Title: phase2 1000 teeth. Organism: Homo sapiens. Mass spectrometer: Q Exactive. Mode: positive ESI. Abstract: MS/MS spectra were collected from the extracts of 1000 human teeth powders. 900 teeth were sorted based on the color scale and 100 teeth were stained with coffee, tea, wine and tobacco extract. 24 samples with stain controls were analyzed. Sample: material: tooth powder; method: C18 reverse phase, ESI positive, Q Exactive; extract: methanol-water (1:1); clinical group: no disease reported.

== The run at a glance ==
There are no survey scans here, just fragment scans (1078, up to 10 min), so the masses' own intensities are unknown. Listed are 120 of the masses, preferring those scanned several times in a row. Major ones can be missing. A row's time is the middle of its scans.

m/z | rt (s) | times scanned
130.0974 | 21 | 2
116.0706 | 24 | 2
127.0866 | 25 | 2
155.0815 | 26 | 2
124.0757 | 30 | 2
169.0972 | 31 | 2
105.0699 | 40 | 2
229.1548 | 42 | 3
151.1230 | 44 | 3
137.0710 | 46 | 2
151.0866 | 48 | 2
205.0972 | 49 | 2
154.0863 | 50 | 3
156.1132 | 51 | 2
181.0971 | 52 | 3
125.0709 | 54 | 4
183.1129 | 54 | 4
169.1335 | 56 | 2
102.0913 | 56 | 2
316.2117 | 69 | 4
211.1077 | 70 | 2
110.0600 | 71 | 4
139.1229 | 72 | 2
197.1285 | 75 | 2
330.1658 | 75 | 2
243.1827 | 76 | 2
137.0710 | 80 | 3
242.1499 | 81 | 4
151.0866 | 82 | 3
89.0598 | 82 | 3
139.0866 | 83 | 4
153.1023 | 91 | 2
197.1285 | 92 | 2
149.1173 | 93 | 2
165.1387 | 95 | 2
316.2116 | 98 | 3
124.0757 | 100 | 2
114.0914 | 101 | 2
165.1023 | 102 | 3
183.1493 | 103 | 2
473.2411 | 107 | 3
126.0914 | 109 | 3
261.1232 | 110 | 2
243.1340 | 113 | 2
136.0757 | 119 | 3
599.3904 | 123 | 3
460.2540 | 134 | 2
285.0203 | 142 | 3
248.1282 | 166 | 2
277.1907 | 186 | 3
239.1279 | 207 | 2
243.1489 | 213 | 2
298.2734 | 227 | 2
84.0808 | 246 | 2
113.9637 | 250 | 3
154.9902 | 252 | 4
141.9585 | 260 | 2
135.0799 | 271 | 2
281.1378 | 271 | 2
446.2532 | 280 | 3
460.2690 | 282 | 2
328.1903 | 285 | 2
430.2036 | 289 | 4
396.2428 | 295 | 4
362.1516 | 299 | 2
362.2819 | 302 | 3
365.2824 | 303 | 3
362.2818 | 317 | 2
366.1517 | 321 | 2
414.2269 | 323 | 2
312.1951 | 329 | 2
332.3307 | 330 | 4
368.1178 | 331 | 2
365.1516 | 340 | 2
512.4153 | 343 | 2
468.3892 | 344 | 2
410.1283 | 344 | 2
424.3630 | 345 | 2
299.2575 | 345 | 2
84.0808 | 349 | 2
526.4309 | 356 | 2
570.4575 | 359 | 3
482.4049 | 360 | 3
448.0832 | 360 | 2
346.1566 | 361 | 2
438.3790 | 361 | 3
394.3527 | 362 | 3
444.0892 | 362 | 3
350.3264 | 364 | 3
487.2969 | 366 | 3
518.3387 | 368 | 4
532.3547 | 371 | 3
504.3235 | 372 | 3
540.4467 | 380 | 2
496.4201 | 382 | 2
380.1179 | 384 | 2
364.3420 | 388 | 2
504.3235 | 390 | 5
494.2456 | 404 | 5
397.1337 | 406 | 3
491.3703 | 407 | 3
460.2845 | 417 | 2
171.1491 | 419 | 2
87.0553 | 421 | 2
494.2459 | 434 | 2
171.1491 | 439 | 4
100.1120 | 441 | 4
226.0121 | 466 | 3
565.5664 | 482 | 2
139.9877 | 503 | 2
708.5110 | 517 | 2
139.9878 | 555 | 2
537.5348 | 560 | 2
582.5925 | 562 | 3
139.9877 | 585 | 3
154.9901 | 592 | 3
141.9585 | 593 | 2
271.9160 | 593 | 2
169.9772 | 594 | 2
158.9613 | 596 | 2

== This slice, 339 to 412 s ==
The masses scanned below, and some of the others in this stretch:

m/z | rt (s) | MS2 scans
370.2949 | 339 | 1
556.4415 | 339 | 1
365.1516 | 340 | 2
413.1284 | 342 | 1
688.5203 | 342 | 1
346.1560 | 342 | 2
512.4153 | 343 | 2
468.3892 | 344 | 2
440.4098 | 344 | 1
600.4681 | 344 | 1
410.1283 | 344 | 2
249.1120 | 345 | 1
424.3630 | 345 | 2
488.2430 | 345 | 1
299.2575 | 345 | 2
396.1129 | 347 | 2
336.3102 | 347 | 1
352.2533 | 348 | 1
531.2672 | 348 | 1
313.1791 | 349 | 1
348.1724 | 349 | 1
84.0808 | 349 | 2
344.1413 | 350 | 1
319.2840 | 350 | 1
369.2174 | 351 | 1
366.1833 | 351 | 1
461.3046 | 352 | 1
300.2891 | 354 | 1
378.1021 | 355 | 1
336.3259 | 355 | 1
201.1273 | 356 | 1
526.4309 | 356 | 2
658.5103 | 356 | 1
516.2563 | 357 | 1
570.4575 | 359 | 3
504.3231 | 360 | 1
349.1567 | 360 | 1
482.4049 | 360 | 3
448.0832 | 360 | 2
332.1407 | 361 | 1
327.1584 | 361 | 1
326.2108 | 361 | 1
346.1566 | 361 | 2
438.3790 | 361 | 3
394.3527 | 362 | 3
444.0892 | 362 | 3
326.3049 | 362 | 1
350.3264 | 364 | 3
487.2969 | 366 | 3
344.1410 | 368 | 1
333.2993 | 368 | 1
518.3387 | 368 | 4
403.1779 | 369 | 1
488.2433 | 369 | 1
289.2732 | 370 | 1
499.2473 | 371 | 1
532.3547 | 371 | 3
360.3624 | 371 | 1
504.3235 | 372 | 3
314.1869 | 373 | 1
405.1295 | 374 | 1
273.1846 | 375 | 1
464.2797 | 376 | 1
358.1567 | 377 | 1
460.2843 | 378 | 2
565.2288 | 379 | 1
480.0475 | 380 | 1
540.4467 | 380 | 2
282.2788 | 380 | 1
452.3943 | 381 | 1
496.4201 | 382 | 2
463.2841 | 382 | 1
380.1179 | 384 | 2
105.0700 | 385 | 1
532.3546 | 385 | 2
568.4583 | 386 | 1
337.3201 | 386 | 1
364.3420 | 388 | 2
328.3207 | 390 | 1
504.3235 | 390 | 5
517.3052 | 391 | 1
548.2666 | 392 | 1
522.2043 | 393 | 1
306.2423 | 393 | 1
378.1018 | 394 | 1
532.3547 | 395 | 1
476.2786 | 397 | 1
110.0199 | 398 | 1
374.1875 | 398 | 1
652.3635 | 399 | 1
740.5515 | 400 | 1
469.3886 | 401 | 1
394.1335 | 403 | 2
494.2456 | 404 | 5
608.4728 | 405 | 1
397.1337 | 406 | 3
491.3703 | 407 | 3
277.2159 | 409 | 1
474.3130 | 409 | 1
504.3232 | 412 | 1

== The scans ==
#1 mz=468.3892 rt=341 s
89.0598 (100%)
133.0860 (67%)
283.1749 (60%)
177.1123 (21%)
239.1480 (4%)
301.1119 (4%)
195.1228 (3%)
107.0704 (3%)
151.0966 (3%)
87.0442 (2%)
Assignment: Likely formula C24H50O7 ([M+NH4]+, ion C24H54NO7+). (p = 0.84). Class: Organooxygen compounds.
Assigned peaks: 283.1749 = C12H27O7+
Ranked candidates for C24H50O7 [M+NH4]+: Hexaethylene glycol monododecyl ether, CCCCCCCCCCCCOCCOCCOCCOCCOCCOCCO 38%; CCCCCCCCCCC(C)OCCOCCOCCOCCOCCOCCO (in silico) 5%; not listed 57%

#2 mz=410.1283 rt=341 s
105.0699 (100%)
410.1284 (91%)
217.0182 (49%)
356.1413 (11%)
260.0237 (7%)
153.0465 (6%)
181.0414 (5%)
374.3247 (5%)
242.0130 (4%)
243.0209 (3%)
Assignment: Likely formula C21H25Cl2NO3 ([M+H]+, ion C21H26Cl2NO3+). (p = 0.87).
Assigned peaks: 410.1284 = C21H26Cl2NO3+ precursor; 356.1413 = C21H23ClNO2+; 260.0237 = C11H12Cl2NO2+; 217.0182 = C10H11Cl2O+; 181.0414 = C10H10ClO+; 153.0465 = C9H10Cl+; 105.0699 = C8H9+

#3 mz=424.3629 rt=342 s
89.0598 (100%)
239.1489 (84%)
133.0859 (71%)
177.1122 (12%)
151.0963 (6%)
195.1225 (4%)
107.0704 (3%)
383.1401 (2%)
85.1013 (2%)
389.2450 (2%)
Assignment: [M+NH4]+ of C22H46O6; probably Laureth-5, CCCCCCCCCCCCOCCOCCOCCOCCOCCO or a near isomer. (p = 0.80). Class: Organooxygen compounds.
Assigned peaks: 239.1489 = C10H23O6+; 195.1225 = C8H19O5+; 151.0963 = C6H15O4+

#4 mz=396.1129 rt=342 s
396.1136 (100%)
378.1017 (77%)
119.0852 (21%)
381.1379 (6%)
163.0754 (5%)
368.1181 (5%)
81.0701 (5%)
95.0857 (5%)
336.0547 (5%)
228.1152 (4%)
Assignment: Mass differences fit H2O to 378.1017. Formula candidates: C14H22NO12+, score 0.86. Under C14H22NO12+: assigned ions: 378.1017 C14H20NO11+, 368.1181 C13H22NO11+, 336.0547 C11H14NO11+, 163.0754 C10H11O2+, 119.0852 C9H11+, 95.0857 C7H11+, 81.0701 C6H9+. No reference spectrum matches.

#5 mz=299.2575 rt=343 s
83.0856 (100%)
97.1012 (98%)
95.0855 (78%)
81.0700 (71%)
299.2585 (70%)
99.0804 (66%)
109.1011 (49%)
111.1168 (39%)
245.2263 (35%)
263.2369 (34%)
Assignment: Ion formula C18H35O3+; adduct and structure open. (p = 1.00).
Assigned peaks: 299.2585 = C18H35O3+ precursor; 263.2369 = C18H31O+ (loss of 2 H2O); 245.2263 = C18H29+ (loss of 3 H2O); 111.1168 = C8H15+; 109.1011 = C8H13+; 99.0804 = C6H11O+; 97.1012 = C7H13+; 95.0855 = C7H11+; 83.0856 = C6H11+; 81.0700 = C6H9+

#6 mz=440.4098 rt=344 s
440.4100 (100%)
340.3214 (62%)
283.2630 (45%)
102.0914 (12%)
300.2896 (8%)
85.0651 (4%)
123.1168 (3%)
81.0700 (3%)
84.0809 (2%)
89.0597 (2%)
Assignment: Likely formula C27H53NO3 ([M+H]+, ion C27H54NO3+). (p = 0.97). Class: Fatty Acyls.
Assigned peaks: 440.4100 = C27H54NO3+ precursor; 340.3214 = C21H42NO2+; 300.2896 = C18H38NO2+; 283.2630 = C18H35O2+; 123.1168 = C9H15+; 102.0914 = C5H12NO+; 85.0651 = C5H9O+; 81.0700 = C6H9+
Ranked candidates for C27H53NO3 [M+H]+: CCCCCCCCCCCCCCCC(=O)OCCN1C(C)(C)CC(O)CC1(C)C (in silico) 20%; not listed 80%

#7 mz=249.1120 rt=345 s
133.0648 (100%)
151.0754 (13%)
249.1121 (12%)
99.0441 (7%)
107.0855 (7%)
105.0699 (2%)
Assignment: Likely formula C14H16O4 ([M+H]+, ion C14H17O4+). (p = 0.74).
Assigned peaks: 249.1121 = C14H17O4+ precursor; 151.0754 = C9H11O2+ (loss of C5H6O2); 133.0648 = C9H9O+; 107.0855 = C8H11+; 99.0441 = C5H7O2+

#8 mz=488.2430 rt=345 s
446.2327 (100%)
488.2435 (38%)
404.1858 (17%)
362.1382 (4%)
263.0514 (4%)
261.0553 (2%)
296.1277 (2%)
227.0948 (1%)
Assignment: Tentative composition C30H34NO5+. This ion alone may not settle the call. (p = 0.68).
Assigned peaks: 488.2435 = C30H34NO5+ precursor; 446.2327 = C28H32NO4+ (loss of C2H2O); 404.1858 = C25H26NO4+ (loss of C5H8O); 362.1382 = C22H20NO4+

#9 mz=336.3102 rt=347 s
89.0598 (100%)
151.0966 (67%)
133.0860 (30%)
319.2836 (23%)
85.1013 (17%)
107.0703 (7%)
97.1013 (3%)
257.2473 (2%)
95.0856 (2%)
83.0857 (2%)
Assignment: [M+NH4]+ of C18H38O4; probably Triethylene Glycol Monododecyl Ether, CCCCCCCCCCCCOCCOCCOCCO or a near isomer. (p = 0.72). Class: Organooxygen compounds.
Assigned peaks: 319.2836 = C18H39O4+ (loss of NH3); 151.0966 = C6H15O4+; 107.0703 = C4H11O3+; 85.1013 = C6H13+

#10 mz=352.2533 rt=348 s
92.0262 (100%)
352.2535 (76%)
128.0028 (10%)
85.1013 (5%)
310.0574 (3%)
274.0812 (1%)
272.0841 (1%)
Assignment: Low-mass fragments fit 85.1013 C6H13+. Formula candidates: C19H40Cl2N+, score 0.14. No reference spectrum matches.

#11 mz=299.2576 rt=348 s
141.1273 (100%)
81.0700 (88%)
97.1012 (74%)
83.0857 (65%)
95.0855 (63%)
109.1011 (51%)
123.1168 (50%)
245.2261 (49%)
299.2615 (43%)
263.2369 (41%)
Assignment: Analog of FA 18:2; mass difference +18.0106, +H2O. That gives C18H35O3+. Likely change: water added: a hydrated form, or a less dehydrated ion of the same compound. The scaffold is a hypothesis.
Assigned peaks: 299.2615 = C18H35O3+ precursor; 263.2369 = C18H31O+ (loss of 2 H2O); 245.2261 = C18H29+ (loss of 3 H2O); 141.1273 = C9H17O+; 123.1168 = C9H15+; 109.1011 = C8H13+; 97.1012 = C7H13+; 95.0855 = C7H11+; 83.0857 = C6H11+; 81.0700 = C6H9+

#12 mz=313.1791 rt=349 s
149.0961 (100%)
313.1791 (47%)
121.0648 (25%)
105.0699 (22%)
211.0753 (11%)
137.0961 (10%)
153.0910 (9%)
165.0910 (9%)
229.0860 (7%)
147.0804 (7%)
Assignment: Tentative composition C20H25O3+. (p = 0.75).
Assigned peaks: 313.1791 = C20H25O3+ precursor; 229.0860 = C14H13O3+ (loss of C6H12); 211.0753 = C14H11O2+; 165.0910 = C10H13O2+; 153.0910 = C9H13O2+; 149.0961 = C10H13O+; 147.0804 = C10H11O+; 137.0961 = C9H13O+; 121.0648 = C8H9O+; 105.0699 = C8H9+

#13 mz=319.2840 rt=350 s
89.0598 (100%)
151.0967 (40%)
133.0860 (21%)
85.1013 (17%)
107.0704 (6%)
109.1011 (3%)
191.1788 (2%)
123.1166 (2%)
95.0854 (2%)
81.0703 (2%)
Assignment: Elutes with scan 9, and together they fit one molecule, C18H38O4, as [M+NH4]+ there and [M+H]+ here. Level 3: C18H38O4 | [M+H]+ | Triethylene Glycol Monododecyl Ether or isomer | CCCCCCCCCCCCOCCOCCOCCO Branching and double-bond position are not determined by this spectrum.
Assigned peaks: 151.0967 = C6H15O4+; 107.0704 = C4H11O3+; 85.1013 = C6H13+

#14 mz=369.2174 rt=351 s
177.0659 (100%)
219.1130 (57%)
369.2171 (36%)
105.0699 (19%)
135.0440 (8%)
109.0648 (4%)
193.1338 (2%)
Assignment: Likely formula C22H28N2O3 ([M+H]+, ion C22H29N2O3+). (p = 0.87).
Assigned peaks: 369.2171 = C22H29N2O3+ precursor; 219.1130 = C12H15N2O2+; 177.0659 = C9H9N2O2+; 135.0440 = C8H7O2+; 105.0699 = C8H9+

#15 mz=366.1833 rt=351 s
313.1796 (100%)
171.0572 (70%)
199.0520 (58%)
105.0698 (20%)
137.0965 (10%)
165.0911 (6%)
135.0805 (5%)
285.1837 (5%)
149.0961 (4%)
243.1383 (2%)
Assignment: Tentative composition C20H29ClNO3+. (p = 0.80).
Assigned peaks: 313.1796 = C17H28ClNO2+•; 285.1837 = C19H25O2+ (loss of CH4ClNO); 199.0520 = C10H12ClO2+; 171.0572 = C9H12ClO+; 165.0911 = C10H13O2+; 149.0961 = C10H13O+; 137.0965 = C9H13O+; 135.0805 = C9H11O+; 105.0698 = C8H9+

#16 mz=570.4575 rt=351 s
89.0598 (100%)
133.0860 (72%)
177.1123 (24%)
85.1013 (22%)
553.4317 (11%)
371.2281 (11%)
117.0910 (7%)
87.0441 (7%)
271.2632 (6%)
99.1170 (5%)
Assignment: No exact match. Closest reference: Polidocanol, CCCCCCCCCCCCOCCOCCOCCOCCOCCOCCOCCOCCOCCO ([M+NH4]+ 600.4681), shifted by -30.0106 (-CH2O). So [M+NH4]+ of C29H60O9. The formula is firmer than the structure.
Assigned peaks: 553.4317 = C29H61O9+ (loss of NH3); 371.2281 = C16H35O9+; 271.2632 = C17H35O2+; 177.1123 = C8H17O4+; 133.0860 = C6H13O3+; 117.0910 = C6H13O2+; 99.1170 = C7H15+; 89.0598 = C4H9O2+; 87.0441 = C4H7O2+; 85.1013 = C6H13+

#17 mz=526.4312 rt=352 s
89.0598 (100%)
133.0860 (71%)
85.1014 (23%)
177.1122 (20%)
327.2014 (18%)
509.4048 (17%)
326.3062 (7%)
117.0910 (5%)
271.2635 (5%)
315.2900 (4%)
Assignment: Likely formula C27H56O8 ([M+NH4]+, ion C27H60NO8+). (p = 0.96). Class: Organooxygen compounds.
Assigned peaks: 509.4048 = C27H57O8+ (loss of NH3); 327.2014 = C14H31O8+; 271.2635 = C17H35O2+; 117.0910 = C6H13O2+; 85.1014 = C6H13+
Ranked candidates for C27H56O8 [M+NH4]+: CCCCCCCCCCCCCOCCOCCOCCOCCOCCOCCOCCO 19%; CCCCCCCCCCCC(C)OCCOCCOCCOCCOCCOCCOCCO (in silico) 10%; not listed 71%

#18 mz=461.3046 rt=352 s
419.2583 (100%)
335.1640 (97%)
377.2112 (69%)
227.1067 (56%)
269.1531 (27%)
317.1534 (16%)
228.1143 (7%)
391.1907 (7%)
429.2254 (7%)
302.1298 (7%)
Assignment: Likely formula C31H40O3 ([M+H]+, ion C31H41O3+). (p = 0.93).
Assigned peaks: 419.2583 = C28H35O3+ (loss of C3H6); 377.2112 = C25H29O3+ (loss of C6H12); 335.1640 = C22H23O3+; 317.1534 = C22H21O2+; 269.1531 = C18H21O2+; 227.1067 = C15H15O2+

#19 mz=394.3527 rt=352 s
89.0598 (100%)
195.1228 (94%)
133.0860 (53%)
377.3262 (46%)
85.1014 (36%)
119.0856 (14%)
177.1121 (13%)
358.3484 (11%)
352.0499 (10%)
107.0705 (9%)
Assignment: Likely formula C21H44O5 ([M+NH4]+, ion C21H48NO5+). (p = 0.93). Class: Organooxygen compounds.
Assigned peaks: 377.3262 = C21H45O5+ (loss of NH3); 195.1228 = C8H19O5+; 119.0856 = C9H11+; 107.0705 = C4H11O3+; 85.1014 = C6H13+
Ranked candidates for C21H44O5 [M+NH4]+: 2-[2-[2-(2-tridecoxyethoxy)ethoxy]ethoxy]ethanol, CCCCCCCCCCCCCOCCOCCOCCOCCO 13%; 2-[2-[2-(2-tridecan-7-yloxyethoxy)ethoxy]ethoxy]ethanol, CCCCCCC(CCCCCC)OCCOCCOCCOCCO 6%; CCCCCCCCCCCC(C)OCCOCCOCCOCCO (in silico) 4%; not listed 77%

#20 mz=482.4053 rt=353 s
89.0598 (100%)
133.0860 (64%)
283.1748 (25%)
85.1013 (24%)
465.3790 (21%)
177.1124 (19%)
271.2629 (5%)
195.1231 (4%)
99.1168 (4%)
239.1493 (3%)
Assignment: Likely formula C25H52O7 ([M+NH4]+, ion C25H56NO7+). (p = 0.99).
Assigned peaks: 465.3790 = C25H53O7+ (loss of NH3); 283.1748 = C12H27O7+; 195.1231 = C8H19O5+; 99.1168 = C7H15+; 85.1013 = C6H13+

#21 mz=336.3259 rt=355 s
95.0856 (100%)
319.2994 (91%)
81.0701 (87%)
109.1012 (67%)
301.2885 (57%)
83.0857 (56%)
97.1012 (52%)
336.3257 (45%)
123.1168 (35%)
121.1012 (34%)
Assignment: Likely formula C22H41NO ([M+H]+, ion C22H42NO+). (p = 0.95).
Assigned peaks: 336.3257 = C22H42NO+ precursor; 319.2994 = C22H39O+ (loss of NH3); 301.2885 = C22H37+ (loss of H2O + NH3); 123.1168 = C9H15+; 121.1012 = C9H13+; 109.1012 = C8H13+; 97.1012 = C7H13+; 95.0856 = C7H11+; 83.0857 = C6H11+; 81.0701 = C6H9+

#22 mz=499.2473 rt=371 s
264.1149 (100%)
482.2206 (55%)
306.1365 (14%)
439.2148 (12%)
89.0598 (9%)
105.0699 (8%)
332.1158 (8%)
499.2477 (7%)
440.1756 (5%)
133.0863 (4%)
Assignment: Mass differences fit NH3 to 482.2206. Formula candidates: C24H39N2O7S+, score 0.54. If right, neutral C24H35NO7S, [M+NH4]+. Under C24H39N2O7S+: fragment formulas: 482.2206 C24H36NO7S+, 440.1756 C21H30NO7S+, 439.2148 C23H35O6S+, 332.1158 C14H22NO6S+, 306.1365 C13H24NO5S+, 105.0699 C8H9+. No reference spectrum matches.

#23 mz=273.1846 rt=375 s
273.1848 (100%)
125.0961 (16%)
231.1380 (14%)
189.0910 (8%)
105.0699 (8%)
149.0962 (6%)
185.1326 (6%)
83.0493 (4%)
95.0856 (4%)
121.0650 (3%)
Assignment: Ion formula C18H25O2+; adduct and structure open. (p = 1.00).
Assigned peaks: 273.1848 = C18H25O2+ precursor; 231.1380 = C15H19O2+ (loss of C3H6); 189.0910 = C12H13O2+ (loss of C6H12); 185.1326 = C14H17+ (loss of C4H8O2); 149.0962 = C10H13O+; 125.0961 = C8H13O+; 121.0650 = C8H9O+; 105.0699 = C8H9+; 95.0856 = C7H11+; 83.0493 = C5H7O+

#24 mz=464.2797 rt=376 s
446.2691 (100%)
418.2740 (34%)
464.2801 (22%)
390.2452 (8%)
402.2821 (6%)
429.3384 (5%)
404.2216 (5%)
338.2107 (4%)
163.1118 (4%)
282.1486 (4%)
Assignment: Ion formula C29H38NO4+; adduct and structure open. (p = 0.91).
Assigned peaks: 464.2801 = C29H38NO4+ precursor; 446.2691 = C29H36NO3+ (loss of H2O); 418.2740 = C28H36NO2+ (loss of CH2O2); 404.2216 = C26H30NO3+ (loss of C3H8O); 338.2107 = C22H28NO2+; 282.1486 = C18H20NO2+; 163.1118 = C11H15O+

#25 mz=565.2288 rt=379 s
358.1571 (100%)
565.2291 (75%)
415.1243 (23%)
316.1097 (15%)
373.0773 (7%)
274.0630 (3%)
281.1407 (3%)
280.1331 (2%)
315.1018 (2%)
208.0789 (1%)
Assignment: Level 4: C32H31F3N2O4 | [M+H]+.
Assigned peaks: 565.2291 = C32H32F3N2O4+ precursor; 373.0773 = C22H11F2N2O2+

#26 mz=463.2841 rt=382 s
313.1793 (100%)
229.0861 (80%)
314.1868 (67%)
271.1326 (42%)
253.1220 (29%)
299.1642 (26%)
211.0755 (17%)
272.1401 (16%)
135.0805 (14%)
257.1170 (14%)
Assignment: Likely formula C30H38O4 ([M+H]+, ion C30H39O4+). (p = 0.91).
Assigned peaks: 314.1868 = C20H26O3+•; 313.1793 = C20H25O3+; 299.1642 = C19H23O3+; 272.1401 = C17H20O3+•; 271.1326 = C17H19O3+; 257.1170 = C16H17O3+; 253.1220 = C17H17O2+; 229.0861 = C14H13O3+; 211.0755 = C14H11O2+; 135.0805 = C9H11O+

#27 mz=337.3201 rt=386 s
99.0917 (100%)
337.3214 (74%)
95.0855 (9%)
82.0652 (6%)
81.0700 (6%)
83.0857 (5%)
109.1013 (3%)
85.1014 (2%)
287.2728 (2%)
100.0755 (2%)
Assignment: Ion formula C21H41N2O+; adduct and structure open. (p = 1.00).
Assigned peaks: 337.3214 = C21H41N2O+ precursor; 99.0917 = C5H11N2+; 95.0855 = C7H11+; 83.0857 = C6H11+; 82.0652 = C5H8N+; 81.0700 = C6H9+

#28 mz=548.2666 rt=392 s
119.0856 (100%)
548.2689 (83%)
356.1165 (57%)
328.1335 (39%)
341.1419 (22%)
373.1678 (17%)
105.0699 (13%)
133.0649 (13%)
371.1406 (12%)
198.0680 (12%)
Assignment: Low-mass fragments fit 119.0856 C9H11+, 105.0699 C8H9+. Formula candidates: C29H42NO7S+, score 0.16. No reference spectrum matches.

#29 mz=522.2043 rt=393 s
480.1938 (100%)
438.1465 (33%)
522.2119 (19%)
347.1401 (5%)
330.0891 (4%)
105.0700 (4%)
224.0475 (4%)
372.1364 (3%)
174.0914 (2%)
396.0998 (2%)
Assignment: Mass differences fit C2H2O to 480.1938. Formula candidates: C29H33NO6P+, score 0.19. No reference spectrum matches.

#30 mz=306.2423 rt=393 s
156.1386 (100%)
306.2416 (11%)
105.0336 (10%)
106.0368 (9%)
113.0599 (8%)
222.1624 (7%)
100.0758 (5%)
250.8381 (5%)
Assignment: Ion formula C19H32NO2+; adduct and structure open. (p = 0.99).
Assigned peaks: 306.2416 = C19H32NO2+ precursor; 156.1386 = C9H18NO+; 113.0599 = C6H9O2+; 105.0336 = C7H5O+; 100.0758 = C5H10NO+

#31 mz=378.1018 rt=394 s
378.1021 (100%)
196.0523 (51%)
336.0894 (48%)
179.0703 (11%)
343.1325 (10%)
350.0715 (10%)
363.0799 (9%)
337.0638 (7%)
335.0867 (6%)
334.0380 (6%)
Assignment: Mass differences fit C2H4 to 350.0715. Formula candidates: C18H18ClFN3O3+, score 0.30. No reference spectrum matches.

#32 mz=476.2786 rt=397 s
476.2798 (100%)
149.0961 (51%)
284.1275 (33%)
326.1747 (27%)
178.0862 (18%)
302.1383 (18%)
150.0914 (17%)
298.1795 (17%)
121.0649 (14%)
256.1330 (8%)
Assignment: Likely formula C30H37NO4 ([M+H]+, ion C30H38NO4+). (p = 0.72).
Assigned peaks: 476.2798 = C30H38NO4+ precursor; 326.1747 = C20H24NO3+; 302.1383 = C17H20NO4+; 298.1795 = C19H24NO2+; 284.1275 = C17H18NO3+; 256.1330 = C16H18NO2+; 178.0862 = C10H12NO2+; 150.0914 = C9H12NO+; 149.0961 = C10H13O+; 121.0649 = C8H9O+
Ranked candidates for C30H37NO4 [M+H]+: COc1cccc(C(C)(C)NC(=O)C2CCC3C4CCc5ccccc5C4CCC23CC(=O)O)c1 10%; COc1ccccc1C(C)(C)NC(=O)C1CCC2C3CCc4ccccc4C3CCC12CC(=O)O 9%; CCC(=O)N(CCC(c1ccc(OC)cc1)c1ccccc1OC)Cc1ccc(OC(C)C)cc1 6%; COc1ccccc1C(C)(C)NC(=O)C1CCC2C3CCc4cc(C(=O)O)ccc4C3CCC12C 6%; not listed 69%

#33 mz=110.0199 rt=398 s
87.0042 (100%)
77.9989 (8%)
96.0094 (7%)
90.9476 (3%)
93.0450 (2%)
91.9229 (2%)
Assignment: Likely inorganic or metal-containing ion. (p = 0.92)

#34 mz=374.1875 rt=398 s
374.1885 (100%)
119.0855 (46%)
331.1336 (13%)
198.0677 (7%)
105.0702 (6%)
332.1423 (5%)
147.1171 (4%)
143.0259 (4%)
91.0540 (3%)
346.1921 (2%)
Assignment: Mass differences fit C3H6 to 332.1423. Formula candidates: C21H29NO3P+, score 0.77; C22H29ClNO2+, score 0.20. If right, neutral C21H28NO3P, [M+H]+. Under C21H29NO3P+: peaks explained: 332.1423 C18H23NO3P+, 147.1171 C11H15+, 119.0855 C9H11+, 105.0702 C8H9+, 91.0540 C7H7+. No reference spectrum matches.

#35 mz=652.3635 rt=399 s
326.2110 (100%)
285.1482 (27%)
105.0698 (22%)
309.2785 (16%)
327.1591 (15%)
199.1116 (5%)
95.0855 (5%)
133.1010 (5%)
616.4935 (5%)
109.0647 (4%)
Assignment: Low-mass fragments fit 105.0698 C8H9+, 95.0855 C7H11+. Formula candidates: C41H50NO6+, score 0.32. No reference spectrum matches.

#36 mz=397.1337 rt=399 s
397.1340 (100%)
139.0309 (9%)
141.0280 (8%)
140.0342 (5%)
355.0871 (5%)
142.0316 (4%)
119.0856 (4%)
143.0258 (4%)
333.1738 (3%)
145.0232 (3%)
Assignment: Mass differences fit C3H6 to 355.0871. Low-mass fragments fit 140.0342 C6H6NO3+, 119.0856 C9H11+. Formula: undetermined. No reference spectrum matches.

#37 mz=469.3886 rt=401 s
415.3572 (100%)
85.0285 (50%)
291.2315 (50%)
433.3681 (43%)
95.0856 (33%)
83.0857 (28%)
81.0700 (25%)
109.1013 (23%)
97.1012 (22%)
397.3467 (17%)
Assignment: Tentative composition C28H53O5+. (p = 0.71).
Assigned peaks: 433.3681 = C28H49O3+ (loss of 2 H2O); 415.3572 = C28H47O2+ (loss of 3 H2O); 397.3467 = C28H45O+; 109.1013 = C8H13+; 97.1012 = C7H13+; 95.0856 = C7H11+; 85.0285 = C4H5O2+; 83.0857 = C6H11+; 81.0700 = C6H9+

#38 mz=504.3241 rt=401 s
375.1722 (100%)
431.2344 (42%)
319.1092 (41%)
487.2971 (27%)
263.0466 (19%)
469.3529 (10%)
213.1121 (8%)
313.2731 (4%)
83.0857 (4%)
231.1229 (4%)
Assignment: Tentatively CC(C)(C)c1cc2c(c(C(C)(C)C)c1)OP(=O)(O)Oc1c(cc(C(C)(C)C)cc1C(C)(C)C)C2 (C29H43O4P, [M+NH4]+). (p = 0.62).
Assigned peaks: 487.2971 = C29H44O4P+ (loss of NH3); 431.2344 = C25H36O4P+ (loss of C4H11N); 375.1722 = C21H28O4P+; 319.1092 = C17H20O4P+; 263.0466 = C13H12O4P+; 83.0857 = C6H11+
Ranked candidates for C29H43O4P [M+NH4]+: CC(C)(C)c1cc2c(c(C(C)(C)C)c1)OP(=O)(O)Oc1c(cc(C(C)(C)C)cc1C(C)(C)C)C2 62%; not listed 38%

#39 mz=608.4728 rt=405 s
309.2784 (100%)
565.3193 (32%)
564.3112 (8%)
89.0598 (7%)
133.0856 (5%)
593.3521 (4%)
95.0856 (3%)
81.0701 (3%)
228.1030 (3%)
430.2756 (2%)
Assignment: Likely formula C32H62O9 ([M+NH4]+, ion C32H66NO9+). (p = 0.94). Class: Fatty Acyls.
Assigned peaks: 309.2784 = C20H37O2+
Ranked candidates for C32H62O9 [M+NH4]+: CCCCCCCCC=CCCCCCCCC(=O)OCCOCCOCCOCCOCCOCCOCCO (in silico) 21%; not listed 79%

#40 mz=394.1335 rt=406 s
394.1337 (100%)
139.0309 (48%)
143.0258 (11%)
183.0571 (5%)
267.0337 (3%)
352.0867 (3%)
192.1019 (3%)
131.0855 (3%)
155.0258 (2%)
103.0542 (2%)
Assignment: Formula candidates: C21H26Cl2NO2+, score 0.59. If right, neutral C21H25Cl2NO2, [M+H]+. Under C21H26Cl2NO2+: assigned ions: 352.0867 C18H20Cl2NO2+, 267.0337 C14H13Cl2O+, 192.1019 C11H14NO2+, 183.0571 C10H12ClO+, 155.0258 C8H8ClO+, 143.0258 C7H8ClO+, 139.0309 C8H8Cl+, 131.0855 C10H11+. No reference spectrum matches.

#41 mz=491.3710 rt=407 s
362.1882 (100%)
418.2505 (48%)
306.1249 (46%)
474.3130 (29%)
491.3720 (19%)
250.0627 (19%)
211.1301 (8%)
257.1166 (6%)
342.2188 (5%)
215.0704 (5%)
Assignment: Tentative composition C28H52NaO5+. A better scan would help confirm this. Some main peaks are unassigned, so the spectrum may be mixed.

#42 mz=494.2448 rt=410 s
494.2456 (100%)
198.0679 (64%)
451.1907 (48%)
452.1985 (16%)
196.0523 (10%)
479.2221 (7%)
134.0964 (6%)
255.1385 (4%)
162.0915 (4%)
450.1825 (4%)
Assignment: Mass differences fit C3H6 to 452.1985. Low-mass fragments fit 134.0964 C9H12N+. Formula candidates: C29H37NO4P+, score 0.11. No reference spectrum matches.

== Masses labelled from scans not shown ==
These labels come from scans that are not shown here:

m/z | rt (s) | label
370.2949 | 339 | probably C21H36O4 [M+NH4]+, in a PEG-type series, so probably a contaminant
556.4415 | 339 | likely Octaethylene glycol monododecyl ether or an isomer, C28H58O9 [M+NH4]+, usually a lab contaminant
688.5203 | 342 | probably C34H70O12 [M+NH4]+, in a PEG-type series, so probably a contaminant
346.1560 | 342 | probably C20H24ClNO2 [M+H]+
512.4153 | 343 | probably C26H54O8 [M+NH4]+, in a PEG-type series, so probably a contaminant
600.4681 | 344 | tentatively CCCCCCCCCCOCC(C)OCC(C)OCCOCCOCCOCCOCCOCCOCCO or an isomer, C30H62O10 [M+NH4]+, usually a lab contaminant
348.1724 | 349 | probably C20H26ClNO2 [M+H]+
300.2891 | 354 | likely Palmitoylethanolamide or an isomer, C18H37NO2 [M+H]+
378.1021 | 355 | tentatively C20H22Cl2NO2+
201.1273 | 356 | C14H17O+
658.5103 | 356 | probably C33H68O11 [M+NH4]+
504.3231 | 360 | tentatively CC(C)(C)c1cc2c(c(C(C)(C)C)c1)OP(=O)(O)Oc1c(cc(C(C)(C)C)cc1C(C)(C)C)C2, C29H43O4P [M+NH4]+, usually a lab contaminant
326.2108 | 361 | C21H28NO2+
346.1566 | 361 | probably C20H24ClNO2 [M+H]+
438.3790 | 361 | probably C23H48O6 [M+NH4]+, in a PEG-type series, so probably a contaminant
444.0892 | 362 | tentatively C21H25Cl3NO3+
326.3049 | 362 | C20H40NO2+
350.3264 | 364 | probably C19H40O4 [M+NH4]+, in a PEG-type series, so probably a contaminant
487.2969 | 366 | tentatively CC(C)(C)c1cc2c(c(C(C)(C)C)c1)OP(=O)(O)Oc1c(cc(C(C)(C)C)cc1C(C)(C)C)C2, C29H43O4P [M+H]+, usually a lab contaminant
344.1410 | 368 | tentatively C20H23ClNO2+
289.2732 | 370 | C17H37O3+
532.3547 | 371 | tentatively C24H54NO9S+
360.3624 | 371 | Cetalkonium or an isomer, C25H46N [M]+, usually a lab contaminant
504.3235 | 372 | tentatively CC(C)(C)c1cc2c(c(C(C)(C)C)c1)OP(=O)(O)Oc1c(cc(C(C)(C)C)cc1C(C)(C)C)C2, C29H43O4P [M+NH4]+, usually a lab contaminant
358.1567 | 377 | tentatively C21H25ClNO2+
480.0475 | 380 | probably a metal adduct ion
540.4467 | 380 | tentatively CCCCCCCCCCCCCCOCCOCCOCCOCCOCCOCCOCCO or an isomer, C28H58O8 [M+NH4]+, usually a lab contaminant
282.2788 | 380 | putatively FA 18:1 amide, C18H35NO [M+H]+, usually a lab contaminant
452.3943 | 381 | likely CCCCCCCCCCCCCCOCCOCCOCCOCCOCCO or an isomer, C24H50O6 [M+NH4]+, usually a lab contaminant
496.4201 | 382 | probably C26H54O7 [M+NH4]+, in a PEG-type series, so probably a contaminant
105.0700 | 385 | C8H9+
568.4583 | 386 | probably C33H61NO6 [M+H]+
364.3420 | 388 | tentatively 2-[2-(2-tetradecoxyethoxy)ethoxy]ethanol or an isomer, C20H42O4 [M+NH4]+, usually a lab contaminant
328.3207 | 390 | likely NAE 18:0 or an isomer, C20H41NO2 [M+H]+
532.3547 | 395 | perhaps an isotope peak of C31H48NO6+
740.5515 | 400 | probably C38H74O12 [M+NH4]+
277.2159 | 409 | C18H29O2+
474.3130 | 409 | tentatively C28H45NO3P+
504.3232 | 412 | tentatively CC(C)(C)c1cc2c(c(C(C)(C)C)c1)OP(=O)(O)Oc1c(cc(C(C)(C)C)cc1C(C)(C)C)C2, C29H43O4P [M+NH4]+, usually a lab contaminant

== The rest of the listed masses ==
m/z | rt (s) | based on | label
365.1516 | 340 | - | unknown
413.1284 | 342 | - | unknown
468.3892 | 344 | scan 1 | probably C24H50O7 [M+NH4]+, in a PEG-type series, so probably a contaminant
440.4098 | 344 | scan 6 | probably C27H53NO3 [M+H]+
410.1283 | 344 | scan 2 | probably C21H25Cl2NO3 [M+H]+
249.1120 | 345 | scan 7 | probably C14H16O4 [M+H]+
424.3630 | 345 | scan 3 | likely Laureth-5 or an isomer, C22H46O6 [M+NH4]+, usually a lab contaminant
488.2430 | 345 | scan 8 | tentatively C30H34NO5+
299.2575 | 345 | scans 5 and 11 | C18H35O3+
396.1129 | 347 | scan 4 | unknown
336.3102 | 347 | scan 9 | likely Triethylene Glycol Monododecyl Ether or an isomer, C18H38O4 [M+NH4]+, usually a lab contaminant
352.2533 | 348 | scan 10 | unknown
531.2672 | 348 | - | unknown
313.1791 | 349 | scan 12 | tentatively C20H25O3+
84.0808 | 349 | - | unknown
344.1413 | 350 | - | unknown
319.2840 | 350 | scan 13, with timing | probably [M+H]+ of the molecule that gives 336.3102 (likely Triethylene Glycol Monododecyl Ether or an isomer), usually a lab contaminant
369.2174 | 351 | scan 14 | probably C22H28N2O3 [M+H]+
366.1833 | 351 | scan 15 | tentatively C20H29ClNO3+
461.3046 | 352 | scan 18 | probably C31H40O3 [M+H]+
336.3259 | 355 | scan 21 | probably C22H41NO [M+H]+
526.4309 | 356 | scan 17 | probably C27H56O8 [M+NH4]+, in a PEG-type series, so probably a contaminant
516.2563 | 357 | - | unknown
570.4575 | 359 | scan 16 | probably C29H60O9 [M+NH4]+, in a PEG-type series, so probably a contaminant
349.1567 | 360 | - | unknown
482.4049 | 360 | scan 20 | probably C25H52O7 [M+NH4]+, in a PEG-type series, so probably a contaminant
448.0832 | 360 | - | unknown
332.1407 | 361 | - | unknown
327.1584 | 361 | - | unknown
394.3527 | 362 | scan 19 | probably C21H44O5 [M+NH4]+, in a PEG-type series, so probably a contaminant
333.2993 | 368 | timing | probably [M+H]+ of the molecule that gives 350.3264 (C19H40O4), in a PEG-type series, so probably a contaminant
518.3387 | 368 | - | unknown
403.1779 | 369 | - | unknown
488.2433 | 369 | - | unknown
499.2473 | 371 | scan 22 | unknown
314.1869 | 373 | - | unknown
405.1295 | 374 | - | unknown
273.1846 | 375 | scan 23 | C18H25O2+
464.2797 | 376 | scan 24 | C29H38NO4+
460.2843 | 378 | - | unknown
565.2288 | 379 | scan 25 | probably C32H31F3N2O4 [M+H]+
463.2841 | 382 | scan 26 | probably C30H38O4 [M+H]+
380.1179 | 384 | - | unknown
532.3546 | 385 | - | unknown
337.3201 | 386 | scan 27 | C21H41N2O+
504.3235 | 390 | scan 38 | tentatively CC(C)(C)c1cc2c(c(C(C)(C)C)c1)OP(=O)(O)Oc1c(cc(C(C)(C)C)cc1C(C)(C)C)C2, C29H43O4P [M+NH4]+, usually a lab contaminant
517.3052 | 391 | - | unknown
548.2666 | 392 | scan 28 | unknown
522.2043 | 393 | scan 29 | unknown
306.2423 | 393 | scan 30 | C19H32NO2+
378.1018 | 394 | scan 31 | unknown
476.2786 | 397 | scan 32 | probably C30H37NO4 [M+H]+
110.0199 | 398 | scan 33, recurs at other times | probably an inorganic or metal-containing ion (perhaps background, or a peak's tail)
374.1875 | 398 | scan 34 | unknown
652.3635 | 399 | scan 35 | unknown
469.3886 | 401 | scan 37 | tentatively C28H53O5+
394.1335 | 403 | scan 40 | unknown
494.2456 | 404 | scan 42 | unknown
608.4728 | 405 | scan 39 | probably C32H62O9 [M+NH4]+
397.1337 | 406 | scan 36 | unknown
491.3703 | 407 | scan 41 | tentatively C28H52NaO5+ (the spectrum may be mixed)

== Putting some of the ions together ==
- At 347 s, 2 masses probably come from one molecule, likely Triethylene Glycol Monododecyl Ether or an isomer (C18H38O4), usually a lab contaminant: 336.3102 [M+NH4]+ and 319.2840 [M+H]+.
- At 364 s, 2 masses probably come from one molecule, C19H40O4, in a PEG-type series, so probably a contaminant: 350.3264 [M+NH4]+ and 333.2993 [M+H]+.